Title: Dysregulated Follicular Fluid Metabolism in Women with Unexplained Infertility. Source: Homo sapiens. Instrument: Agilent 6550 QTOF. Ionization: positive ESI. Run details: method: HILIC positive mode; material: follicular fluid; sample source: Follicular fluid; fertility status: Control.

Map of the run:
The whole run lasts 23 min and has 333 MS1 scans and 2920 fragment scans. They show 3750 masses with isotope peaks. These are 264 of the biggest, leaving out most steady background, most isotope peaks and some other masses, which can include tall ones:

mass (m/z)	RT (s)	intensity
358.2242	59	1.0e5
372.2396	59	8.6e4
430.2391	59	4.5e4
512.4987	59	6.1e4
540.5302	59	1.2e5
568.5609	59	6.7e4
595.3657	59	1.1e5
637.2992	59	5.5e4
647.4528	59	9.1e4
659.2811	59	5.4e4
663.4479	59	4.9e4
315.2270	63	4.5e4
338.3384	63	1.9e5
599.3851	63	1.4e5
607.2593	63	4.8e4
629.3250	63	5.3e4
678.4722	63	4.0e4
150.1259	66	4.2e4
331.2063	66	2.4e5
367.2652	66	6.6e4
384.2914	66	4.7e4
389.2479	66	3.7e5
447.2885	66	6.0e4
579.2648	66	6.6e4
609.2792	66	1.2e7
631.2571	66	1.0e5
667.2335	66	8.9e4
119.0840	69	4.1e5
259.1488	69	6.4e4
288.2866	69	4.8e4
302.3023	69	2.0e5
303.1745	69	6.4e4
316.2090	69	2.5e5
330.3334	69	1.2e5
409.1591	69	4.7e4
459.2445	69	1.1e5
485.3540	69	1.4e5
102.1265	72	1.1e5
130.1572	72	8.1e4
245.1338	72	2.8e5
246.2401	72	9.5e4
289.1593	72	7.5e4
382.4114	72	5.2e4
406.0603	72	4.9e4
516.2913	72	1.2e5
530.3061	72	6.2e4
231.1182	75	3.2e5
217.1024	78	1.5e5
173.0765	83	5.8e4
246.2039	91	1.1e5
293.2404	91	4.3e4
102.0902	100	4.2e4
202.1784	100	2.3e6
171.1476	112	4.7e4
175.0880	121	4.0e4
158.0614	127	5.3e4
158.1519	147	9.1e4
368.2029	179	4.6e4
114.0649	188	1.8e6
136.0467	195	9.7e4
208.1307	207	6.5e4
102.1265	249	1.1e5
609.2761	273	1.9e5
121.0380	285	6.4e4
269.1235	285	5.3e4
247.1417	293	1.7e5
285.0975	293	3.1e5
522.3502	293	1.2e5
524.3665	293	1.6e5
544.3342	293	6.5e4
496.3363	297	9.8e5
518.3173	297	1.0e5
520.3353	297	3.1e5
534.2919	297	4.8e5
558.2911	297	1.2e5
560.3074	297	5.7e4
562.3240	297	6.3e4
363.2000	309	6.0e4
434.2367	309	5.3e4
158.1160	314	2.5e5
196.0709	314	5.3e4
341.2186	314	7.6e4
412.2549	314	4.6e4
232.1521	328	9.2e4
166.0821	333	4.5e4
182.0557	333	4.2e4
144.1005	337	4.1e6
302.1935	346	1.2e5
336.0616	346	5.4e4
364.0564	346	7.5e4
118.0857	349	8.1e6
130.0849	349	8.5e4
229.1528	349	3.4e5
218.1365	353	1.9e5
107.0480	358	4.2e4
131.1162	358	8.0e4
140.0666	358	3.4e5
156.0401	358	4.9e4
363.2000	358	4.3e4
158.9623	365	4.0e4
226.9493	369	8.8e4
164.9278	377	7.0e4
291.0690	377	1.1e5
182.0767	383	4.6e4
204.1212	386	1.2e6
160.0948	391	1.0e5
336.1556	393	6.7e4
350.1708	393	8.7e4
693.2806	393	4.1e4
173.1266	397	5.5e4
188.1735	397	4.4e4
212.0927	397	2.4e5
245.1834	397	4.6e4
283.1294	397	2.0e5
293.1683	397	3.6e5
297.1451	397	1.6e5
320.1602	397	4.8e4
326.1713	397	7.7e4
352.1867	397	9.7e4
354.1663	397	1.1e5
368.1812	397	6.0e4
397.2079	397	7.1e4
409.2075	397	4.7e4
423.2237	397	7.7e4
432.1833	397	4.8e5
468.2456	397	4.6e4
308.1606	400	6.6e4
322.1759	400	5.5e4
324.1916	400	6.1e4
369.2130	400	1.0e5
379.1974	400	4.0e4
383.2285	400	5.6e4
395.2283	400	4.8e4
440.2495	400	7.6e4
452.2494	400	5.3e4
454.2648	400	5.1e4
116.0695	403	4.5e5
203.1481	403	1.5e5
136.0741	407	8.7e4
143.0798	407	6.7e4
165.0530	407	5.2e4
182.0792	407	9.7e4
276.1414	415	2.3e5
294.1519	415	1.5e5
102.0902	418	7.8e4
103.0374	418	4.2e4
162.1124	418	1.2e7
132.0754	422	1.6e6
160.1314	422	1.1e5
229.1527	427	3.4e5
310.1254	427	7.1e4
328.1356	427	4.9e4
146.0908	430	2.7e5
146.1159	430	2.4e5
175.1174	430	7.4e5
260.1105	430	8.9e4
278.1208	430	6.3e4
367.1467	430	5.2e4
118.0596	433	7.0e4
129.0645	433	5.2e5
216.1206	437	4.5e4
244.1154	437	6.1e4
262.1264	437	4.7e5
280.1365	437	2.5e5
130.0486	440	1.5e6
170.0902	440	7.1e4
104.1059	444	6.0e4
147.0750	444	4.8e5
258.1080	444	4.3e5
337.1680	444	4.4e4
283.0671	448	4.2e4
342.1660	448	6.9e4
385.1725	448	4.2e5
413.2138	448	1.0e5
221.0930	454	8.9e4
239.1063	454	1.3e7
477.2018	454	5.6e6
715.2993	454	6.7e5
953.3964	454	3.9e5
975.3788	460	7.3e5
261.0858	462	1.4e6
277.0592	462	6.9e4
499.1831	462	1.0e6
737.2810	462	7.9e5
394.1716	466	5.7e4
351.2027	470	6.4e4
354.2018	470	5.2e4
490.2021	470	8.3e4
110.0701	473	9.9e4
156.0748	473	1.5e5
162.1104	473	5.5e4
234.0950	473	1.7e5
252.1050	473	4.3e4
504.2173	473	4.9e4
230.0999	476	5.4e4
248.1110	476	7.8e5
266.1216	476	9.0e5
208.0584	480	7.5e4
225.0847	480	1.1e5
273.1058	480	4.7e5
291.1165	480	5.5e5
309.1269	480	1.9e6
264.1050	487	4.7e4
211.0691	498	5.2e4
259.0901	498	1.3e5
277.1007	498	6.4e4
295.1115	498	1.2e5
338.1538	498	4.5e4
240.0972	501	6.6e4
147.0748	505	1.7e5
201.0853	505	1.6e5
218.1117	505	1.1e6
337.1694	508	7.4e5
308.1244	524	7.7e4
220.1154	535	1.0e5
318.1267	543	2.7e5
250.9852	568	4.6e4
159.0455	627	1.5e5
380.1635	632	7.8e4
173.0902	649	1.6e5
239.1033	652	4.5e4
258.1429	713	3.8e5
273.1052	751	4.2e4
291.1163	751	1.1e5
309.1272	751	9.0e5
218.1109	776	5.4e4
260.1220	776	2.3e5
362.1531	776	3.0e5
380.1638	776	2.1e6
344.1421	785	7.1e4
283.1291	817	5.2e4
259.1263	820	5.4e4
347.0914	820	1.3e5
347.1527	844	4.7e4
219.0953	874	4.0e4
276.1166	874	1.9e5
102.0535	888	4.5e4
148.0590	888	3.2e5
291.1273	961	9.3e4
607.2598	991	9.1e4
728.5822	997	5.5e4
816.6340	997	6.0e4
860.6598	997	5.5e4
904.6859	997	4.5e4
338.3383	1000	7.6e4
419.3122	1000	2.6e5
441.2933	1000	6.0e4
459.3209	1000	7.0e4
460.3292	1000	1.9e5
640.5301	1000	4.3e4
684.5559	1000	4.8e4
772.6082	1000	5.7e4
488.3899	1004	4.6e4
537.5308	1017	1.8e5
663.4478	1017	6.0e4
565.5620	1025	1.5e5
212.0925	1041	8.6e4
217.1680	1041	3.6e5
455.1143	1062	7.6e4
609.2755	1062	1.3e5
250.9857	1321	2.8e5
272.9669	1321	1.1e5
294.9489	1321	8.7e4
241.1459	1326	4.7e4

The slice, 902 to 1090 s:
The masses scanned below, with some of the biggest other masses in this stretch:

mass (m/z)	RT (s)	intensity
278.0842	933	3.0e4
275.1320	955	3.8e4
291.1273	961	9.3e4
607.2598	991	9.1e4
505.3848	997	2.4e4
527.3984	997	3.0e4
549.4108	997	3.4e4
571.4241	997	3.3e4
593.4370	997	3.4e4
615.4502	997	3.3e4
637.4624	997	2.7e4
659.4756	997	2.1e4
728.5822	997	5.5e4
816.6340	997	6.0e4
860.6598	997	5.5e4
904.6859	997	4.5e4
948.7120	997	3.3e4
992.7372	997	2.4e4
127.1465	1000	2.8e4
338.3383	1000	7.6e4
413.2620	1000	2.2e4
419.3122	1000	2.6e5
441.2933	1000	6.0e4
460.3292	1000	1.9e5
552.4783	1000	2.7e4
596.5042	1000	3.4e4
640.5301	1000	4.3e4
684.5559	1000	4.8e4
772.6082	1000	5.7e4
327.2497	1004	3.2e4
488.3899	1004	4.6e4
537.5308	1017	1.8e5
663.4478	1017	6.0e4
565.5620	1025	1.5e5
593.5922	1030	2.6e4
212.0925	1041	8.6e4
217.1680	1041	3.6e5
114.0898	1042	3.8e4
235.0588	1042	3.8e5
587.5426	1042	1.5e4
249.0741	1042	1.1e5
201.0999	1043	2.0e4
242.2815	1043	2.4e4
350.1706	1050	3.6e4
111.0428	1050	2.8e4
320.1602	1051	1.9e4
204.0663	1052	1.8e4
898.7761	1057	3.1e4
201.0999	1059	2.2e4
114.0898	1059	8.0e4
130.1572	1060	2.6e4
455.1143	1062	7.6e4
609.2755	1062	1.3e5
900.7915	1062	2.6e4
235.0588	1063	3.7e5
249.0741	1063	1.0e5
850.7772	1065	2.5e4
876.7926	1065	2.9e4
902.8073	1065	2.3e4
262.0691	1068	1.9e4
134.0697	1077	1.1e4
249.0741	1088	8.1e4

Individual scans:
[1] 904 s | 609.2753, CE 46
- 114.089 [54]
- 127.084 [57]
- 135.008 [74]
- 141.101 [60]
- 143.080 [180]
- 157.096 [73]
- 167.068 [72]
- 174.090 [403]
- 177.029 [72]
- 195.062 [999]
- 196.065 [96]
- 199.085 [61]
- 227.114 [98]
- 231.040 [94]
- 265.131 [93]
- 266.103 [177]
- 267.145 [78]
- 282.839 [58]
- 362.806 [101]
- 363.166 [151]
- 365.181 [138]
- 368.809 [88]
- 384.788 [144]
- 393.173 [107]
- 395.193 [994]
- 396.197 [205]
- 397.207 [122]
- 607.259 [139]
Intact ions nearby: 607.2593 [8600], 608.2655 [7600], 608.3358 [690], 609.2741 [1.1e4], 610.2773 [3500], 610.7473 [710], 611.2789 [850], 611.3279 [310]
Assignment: Composition C33H41N2O9+; not identified further.
Peak formulas, by exact mass: 141.101 = C7H13N2O+; 143.080 = C6H11N2O2+; 157.096 = C7H13N2O2+; 167.068 = C9H11O3+; 174.090 = C11H12NO+; 199.085 = C12H11N2O+; 265.131 = C17H17N2O+; 266.103 = C16H14N2O2+•; 363.166 = C22H23N2O3+; 365.181 = C19H27NO6+•; 393.173 = C20H27NO7+•; 395.193 = C23H27N2O4+

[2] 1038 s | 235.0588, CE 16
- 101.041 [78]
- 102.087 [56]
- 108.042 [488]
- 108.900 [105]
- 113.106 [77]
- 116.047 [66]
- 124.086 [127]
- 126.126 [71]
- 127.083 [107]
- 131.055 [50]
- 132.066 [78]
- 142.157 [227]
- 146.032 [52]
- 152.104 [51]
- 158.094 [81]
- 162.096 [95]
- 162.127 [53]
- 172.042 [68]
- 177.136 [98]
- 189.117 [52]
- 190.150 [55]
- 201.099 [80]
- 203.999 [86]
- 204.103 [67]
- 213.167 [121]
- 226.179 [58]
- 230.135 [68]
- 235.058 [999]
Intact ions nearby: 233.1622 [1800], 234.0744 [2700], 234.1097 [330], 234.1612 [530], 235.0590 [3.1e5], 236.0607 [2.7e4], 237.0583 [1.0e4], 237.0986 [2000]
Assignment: Low-mass fragments fit 124.086 C6H10N3+. Formula: undetermined. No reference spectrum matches.

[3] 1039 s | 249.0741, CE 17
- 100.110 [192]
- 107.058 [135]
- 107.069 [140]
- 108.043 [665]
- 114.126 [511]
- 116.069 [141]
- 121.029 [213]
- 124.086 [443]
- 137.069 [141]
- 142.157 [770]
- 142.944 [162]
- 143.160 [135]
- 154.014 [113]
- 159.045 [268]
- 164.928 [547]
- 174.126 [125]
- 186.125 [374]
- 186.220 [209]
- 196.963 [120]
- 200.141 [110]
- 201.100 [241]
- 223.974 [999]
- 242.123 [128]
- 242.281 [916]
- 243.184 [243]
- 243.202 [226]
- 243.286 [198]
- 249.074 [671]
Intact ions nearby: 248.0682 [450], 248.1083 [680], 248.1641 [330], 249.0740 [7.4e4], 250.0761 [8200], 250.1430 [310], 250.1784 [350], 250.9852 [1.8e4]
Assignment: Low-mass fragments fit 116.069 C5H10NO2+, 107.069 C4H11O3+. Formula: undetermined. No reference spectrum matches.

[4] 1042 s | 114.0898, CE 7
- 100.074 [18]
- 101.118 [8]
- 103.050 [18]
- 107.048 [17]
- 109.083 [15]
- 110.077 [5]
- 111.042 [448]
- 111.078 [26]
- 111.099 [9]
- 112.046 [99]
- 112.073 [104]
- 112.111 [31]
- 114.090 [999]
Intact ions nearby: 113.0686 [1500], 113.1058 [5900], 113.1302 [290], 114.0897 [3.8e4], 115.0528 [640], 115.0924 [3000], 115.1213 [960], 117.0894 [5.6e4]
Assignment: Tentative composition C6H12NO+. Possibly formed in the source.

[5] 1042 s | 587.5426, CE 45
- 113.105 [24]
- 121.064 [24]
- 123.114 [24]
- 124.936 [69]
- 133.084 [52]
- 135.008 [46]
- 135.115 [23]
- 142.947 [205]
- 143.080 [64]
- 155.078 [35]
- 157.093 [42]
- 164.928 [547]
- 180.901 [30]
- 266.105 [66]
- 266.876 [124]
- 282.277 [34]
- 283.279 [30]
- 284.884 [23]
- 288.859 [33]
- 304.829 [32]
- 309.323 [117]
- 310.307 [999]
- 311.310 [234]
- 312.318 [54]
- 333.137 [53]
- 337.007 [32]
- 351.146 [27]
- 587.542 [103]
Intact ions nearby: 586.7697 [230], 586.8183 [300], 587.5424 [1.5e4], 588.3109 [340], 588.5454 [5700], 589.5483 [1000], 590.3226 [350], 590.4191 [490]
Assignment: Ion C36H72N2NaO2+, likely [M+Na]+ of C36H72N2O2; structure open. This ion alone may not settle the call.
Peak formulas, by exact mass: 143.080 = C6H11N2O2+; 157.093 = C5H14N2NaO2+; 309.323 = C20H41N2+; 310.307 = C20H40NO+; 587.542 = C36H72N2NaO2+ precursor

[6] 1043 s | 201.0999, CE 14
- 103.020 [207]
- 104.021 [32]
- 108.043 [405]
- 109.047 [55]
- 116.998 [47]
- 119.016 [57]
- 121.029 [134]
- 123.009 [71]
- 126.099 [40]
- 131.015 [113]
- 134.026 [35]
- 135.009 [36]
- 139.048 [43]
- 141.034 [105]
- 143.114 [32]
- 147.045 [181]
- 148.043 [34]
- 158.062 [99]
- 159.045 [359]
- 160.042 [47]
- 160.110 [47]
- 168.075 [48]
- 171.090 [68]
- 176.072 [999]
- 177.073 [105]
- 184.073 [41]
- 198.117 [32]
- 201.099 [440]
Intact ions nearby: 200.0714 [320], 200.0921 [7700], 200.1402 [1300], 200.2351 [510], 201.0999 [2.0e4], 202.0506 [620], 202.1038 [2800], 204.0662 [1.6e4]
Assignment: Tentative composition C12H13N2O+. The call may need more than this one scan. Much of the strong signal is not assigned to this ion.

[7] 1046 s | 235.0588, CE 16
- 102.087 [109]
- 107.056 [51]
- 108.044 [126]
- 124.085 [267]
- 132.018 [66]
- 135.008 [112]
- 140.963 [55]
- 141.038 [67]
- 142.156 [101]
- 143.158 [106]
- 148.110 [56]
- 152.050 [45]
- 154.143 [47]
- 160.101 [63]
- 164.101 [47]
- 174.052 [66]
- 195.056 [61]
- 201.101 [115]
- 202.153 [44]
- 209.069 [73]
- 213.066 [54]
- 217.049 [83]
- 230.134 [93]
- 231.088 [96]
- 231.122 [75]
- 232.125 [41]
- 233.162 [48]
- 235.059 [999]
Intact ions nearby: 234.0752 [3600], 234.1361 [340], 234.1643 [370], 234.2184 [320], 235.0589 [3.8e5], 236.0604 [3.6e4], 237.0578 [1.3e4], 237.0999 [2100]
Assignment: Losses from the precursor: H2O to 217.049. Formula: undetermined. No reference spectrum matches.

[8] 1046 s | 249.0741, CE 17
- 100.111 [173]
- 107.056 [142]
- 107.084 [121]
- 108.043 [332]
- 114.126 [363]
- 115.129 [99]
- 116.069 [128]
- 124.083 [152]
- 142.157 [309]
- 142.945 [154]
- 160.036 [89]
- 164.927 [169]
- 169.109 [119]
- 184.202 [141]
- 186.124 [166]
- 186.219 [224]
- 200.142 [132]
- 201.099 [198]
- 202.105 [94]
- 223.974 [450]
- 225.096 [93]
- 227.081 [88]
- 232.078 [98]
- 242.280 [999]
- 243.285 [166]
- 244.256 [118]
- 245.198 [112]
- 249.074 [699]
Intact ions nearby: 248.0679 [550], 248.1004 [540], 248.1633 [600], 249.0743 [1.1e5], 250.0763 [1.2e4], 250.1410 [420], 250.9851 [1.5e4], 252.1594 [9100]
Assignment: Losses from the precursor: HPO3 to 169.109. Low-mass fragments fit 116.069 C5H10NO2+, 107.084 C8H11+, 100.111 C6H14N+. Formula: undetermined. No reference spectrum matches.

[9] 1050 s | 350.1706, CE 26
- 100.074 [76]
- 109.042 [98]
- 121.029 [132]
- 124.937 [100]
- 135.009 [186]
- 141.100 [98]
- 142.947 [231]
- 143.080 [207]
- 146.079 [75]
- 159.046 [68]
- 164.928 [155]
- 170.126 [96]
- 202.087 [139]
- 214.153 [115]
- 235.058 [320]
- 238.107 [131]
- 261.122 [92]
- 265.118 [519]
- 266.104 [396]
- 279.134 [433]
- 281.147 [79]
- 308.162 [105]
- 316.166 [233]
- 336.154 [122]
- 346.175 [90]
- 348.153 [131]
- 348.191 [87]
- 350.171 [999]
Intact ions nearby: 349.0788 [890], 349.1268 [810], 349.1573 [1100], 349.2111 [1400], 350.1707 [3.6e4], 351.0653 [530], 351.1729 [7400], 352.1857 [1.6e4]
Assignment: Low-mass fragments fit 143.080 C6H11N2O2+. Formula: undetermined. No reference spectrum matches.

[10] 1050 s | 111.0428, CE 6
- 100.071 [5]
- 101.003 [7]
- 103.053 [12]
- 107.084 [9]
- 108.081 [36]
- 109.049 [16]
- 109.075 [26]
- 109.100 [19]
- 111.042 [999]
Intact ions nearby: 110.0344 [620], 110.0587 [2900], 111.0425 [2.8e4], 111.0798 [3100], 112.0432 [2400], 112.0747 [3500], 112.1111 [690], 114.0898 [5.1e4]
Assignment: Formula: undetermined. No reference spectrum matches.

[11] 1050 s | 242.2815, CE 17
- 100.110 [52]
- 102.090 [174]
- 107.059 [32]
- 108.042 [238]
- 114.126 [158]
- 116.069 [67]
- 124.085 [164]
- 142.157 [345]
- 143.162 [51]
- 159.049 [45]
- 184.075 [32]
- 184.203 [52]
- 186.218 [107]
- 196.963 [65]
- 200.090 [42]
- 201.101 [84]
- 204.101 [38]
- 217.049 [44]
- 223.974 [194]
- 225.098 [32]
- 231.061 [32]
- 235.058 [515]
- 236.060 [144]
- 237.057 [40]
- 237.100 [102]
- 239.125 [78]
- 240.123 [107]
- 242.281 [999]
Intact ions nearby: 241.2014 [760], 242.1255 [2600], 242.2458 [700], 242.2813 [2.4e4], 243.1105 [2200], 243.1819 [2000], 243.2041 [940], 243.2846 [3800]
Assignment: Tentative composition C16H36N+. A better scan would help confirm this. Much of the strong signal is not assigned to this ion.

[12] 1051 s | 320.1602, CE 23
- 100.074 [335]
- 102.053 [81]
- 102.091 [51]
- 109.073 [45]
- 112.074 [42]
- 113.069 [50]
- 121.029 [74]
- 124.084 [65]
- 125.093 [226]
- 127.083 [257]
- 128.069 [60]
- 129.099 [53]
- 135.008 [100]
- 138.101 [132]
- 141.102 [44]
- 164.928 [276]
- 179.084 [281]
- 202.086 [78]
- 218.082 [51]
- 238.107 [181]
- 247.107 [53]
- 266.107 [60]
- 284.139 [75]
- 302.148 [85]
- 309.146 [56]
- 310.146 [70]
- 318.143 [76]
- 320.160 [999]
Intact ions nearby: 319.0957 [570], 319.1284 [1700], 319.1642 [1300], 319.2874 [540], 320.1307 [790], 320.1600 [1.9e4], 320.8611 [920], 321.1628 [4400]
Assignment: Losses from the precursor: H2O to 302.148, 2 H2O to 284.139. Low-mass fragments fit 141.102 C7H13N2O+, 138.101 C7H12N3+, 102.091 C5H12NO+, 102.053 C4H8NO2+. Formula: undetermined. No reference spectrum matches.

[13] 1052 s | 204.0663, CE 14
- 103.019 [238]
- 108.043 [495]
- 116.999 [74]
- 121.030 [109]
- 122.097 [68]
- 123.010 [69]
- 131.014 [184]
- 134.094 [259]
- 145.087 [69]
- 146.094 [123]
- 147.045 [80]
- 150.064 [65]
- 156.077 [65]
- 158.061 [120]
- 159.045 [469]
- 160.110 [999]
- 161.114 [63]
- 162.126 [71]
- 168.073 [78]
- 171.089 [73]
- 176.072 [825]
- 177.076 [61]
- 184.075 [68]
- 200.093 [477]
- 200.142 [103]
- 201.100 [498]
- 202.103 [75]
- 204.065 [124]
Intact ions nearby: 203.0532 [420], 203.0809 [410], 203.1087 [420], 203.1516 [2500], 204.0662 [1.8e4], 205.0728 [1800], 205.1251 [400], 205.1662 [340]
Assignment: Losses from the precursor: CO to 176.072, CH3NO to 159.045, CH2O2 to 158.061. Formula: undetermined. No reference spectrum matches.

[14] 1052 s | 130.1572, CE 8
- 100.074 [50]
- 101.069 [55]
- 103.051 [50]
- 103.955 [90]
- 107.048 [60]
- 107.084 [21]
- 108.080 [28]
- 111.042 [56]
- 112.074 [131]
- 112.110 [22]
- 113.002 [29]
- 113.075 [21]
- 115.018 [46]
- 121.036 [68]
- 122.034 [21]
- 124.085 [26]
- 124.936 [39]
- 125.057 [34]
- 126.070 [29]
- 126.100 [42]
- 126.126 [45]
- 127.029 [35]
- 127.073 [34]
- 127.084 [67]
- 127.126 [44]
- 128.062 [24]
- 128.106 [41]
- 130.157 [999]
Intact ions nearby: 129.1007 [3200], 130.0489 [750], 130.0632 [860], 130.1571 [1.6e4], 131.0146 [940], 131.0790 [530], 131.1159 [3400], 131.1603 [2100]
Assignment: Formula: undetermined. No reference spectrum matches.

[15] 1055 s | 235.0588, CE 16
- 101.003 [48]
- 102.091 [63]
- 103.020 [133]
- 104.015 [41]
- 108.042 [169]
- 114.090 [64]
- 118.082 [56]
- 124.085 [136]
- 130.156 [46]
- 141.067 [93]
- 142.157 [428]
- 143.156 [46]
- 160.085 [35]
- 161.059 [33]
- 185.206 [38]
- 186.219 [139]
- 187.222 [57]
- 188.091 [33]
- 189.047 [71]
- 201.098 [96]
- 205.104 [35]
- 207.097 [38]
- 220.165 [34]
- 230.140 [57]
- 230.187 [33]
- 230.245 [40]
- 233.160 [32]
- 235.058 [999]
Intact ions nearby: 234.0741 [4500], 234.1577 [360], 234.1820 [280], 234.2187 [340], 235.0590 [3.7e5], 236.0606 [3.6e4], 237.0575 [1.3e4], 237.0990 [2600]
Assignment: Low-mass fragments fit 124.085 C6H10N3+, 102.091 C5H12NO+. Formula: undetermined. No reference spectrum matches.

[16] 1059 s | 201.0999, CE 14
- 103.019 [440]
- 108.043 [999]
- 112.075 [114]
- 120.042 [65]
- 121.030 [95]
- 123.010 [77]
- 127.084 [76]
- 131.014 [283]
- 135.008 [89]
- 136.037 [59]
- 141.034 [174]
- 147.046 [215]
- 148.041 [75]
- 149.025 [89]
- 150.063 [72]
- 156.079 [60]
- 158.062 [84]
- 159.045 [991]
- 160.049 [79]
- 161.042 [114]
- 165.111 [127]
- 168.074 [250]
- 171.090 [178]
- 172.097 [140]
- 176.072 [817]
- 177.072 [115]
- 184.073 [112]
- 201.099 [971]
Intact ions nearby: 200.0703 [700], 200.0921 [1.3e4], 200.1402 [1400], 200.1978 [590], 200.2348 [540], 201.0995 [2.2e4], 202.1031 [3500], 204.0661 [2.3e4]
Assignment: Tentative composition C12H13N2O+. The call may need more than this one scan.

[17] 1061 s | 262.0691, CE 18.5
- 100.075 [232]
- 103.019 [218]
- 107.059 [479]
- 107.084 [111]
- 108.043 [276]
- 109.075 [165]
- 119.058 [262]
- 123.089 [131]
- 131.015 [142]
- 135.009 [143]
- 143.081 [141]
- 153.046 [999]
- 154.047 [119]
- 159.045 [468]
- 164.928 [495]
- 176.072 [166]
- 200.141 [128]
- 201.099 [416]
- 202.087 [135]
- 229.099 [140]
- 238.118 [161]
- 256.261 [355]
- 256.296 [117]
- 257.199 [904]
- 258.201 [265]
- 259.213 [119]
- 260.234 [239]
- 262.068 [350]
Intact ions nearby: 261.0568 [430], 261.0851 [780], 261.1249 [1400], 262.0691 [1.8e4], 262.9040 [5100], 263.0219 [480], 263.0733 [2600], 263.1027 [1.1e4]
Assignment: Low-mass fragments fit 109.075 C6H9N2+, 107.059 C6H7N2+. Formula: undetermined. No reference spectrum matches.

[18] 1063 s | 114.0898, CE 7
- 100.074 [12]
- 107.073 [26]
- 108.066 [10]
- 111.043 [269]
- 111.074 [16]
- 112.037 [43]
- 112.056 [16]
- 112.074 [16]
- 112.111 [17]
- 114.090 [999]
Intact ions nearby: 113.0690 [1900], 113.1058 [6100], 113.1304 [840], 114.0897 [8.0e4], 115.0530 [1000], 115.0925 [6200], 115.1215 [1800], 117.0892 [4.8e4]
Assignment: Tentative composition C6H12NO+. Possibly formed in the source.

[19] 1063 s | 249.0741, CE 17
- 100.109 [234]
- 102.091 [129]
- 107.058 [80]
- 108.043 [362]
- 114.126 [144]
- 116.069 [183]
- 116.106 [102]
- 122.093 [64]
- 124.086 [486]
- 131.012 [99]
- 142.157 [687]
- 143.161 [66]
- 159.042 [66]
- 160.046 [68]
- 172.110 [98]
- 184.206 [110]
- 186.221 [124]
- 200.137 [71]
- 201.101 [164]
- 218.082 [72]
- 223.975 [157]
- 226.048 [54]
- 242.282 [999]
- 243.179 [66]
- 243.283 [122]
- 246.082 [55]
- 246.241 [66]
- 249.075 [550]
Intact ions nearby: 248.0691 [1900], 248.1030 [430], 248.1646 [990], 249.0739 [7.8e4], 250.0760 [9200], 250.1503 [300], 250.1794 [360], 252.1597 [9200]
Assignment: Low-mass fragments fit 124.086 C6H10N3+, 116.069 C5H10NO2+. Formula: undetermined. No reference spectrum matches.

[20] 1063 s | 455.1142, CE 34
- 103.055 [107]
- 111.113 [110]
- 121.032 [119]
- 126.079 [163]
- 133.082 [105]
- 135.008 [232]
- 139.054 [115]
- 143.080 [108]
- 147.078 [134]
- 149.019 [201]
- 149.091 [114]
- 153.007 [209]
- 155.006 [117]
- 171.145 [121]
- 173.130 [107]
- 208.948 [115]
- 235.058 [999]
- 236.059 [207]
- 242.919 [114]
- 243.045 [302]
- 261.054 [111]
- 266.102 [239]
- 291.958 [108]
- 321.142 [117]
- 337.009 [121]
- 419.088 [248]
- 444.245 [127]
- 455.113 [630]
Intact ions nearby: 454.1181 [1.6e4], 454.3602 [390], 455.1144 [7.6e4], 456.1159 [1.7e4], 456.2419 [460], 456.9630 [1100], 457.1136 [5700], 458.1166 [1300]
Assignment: Low-mass fragments fit 173.130 C13H17+, 143.080 C6H11N2O2+, 139.054 C11H7+. Formula: undetermined. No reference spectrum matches.

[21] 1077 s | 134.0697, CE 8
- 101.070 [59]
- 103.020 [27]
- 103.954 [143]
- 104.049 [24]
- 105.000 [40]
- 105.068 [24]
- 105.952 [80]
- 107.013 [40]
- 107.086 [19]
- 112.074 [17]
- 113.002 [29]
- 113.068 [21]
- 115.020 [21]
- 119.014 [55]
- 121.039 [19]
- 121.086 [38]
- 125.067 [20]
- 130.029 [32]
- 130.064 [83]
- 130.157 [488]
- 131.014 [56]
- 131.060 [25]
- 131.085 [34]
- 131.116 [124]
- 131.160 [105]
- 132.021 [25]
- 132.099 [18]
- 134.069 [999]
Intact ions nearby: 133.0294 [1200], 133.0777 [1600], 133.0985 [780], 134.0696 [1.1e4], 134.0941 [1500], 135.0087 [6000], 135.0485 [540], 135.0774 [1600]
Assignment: Low-mass fragments fit 101.070 C4H9N2O+. Formula: undetermined. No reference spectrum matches.

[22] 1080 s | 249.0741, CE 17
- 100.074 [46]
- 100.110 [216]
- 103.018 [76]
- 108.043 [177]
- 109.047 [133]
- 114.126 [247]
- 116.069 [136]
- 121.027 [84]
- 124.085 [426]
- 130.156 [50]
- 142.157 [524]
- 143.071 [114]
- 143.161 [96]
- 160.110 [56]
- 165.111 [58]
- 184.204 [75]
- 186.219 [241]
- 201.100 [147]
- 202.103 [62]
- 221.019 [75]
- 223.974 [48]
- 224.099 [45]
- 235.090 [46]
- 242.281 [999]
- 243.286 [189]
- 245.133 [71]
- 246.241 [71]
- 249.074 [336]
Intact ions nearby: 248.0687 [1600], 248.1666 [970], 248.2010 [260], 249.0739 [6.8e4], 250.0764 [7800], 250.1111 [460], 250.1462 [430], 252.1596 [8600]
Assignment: Low-mass fragments fit 124.085 C6H10N3+. Formula: undetermined. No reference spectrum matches.

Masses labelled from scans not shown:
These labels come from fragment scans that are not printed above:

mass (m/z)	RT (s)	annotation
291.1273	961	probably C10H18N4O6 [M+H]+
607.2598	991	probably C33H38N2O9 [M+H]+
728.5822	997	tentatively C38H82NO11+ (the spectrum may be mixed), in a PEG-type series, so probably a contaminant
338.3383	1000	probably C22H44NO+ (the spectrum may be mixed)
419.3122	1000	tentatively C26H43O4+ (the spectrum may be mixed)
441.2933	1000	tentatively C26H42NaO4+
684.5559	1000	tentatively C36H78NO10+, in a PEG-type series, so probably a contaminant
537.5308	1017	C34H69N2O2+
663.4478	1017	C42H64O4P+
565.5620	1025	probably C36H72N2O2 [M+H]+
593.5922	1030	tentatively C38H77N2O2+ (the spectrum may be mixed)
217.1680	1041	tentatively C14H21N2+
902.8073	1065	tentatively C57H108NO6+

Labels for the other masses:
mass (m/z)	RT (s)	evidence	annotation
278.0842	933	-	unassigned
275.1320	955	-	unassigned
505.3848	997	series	probably a PEG-type polymer or detergent, one of a series with steps of C2H4O
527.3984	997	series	probably a PEG-type polymer or detergent, one of a series with steps of C2H4O
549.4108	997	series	probably a PEG-type polymer or detergent, one of a series with steps of C2H4O
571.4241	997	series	probably a PEG-type polymer or detergent, one of a series with steps of C2H4O
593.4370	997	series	probably a PEG-type polymer or detergent, one of a series with steps of C2H4O
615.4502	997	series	probably a PEG-type polymer or detergent, one of a series with steps of C2H4O
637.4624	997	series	probably a PEG-type polymer or detergent, one of a series with steps of C2H4O
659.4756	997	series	probably a PEG-type polymer or detergent, one of a series with steps of C2H4O
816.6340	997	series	probably a PEG-type polymer or detergent, one of a series with steps of C2H4O
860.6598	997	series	probably a PEG-type polymer or detergent, one of a series with steps of C2H4O
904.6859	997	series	probably a PEG-type polymer or detergent, one of a series with steps of C2H4O
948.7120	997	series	probably a PEG-type polymer or detergent, one of a series with steps of C2H4O
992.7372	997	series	probably a PEG-type polymer or detergent, one of a series with steps of C2H4O
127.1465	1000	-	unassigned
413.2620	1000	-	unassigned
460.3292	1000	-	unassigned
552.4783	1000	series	probably a PEG-type polymer or detergent, one of a series with steps of C2H4O
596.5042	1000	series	probably a PEG-type polymer or detergent, one of a series with steps of C2H4O
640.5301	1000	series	probably a PEG-type polymer or detergent, one of a series with steps of C2H4O
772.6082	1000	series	probably a PEG-type polymer or detergent, one of a series with steps of C2H4O
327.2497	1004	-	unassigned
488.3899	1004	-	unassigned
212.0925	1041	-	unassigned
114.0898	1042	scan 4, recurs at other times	tentatively C6H12NO+ (perhaps background, or a peak's tail)
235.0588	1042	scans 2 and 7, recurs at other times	unassigned (perhaps background, or a peak's tail)
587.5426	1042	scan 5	probably C36H72N2O2 [M+Na]+
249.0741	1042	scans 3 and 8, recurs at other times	unassigned (perhaps background, or a peak's tail)
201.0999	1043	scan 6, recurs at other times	tentatively C12H13N2O+ (the spectrum may be mixed) (perhaps background, or a peak's tail)
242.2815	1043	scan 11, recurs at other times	tentatively C16H36N+ (the spectrum may be mixed) (perhaps background, or a peak's tail)
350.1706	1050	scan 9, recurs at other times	unassigned (perhaps background, or a peak's tail)
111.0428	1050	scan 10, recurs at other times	unassigned (perhaps background, or a peak's tail)
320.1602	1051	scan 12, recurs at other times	unassigned (perhaps background, or a peak's tail)
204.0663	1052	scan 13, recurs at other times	unassigned (perhaps background, or a peak's tail)
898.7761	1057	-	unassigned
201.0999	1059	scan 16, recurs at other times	tentatively C12H13N2O+ (perhaps background, or a peak's tail)
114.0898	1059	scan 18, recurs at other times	tentatively C6H12NO+ (perhaps background, or a peak's tail)
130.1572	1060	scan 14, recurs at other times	unassigned (perhaps background, or a peak's tail)
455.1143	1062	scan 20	unassigned
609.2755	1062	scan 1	C33H41N2O9+
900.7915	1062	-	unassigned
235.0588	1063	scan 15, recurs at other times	unassigned (perhaps background, or a peak's tail)
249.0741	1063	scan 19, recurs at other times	unassigned (perhaps background, or a peak's tail)
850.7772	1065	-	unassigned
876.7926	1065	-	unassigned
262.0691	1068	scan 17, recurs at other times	unassigned (perhaps background, or a peak's tail)
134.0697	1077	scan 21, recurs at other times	unassigned (perhaps background, or a peak's tail)
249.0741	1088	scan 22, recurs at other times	unassigned (perhaps background, or a peak's tail)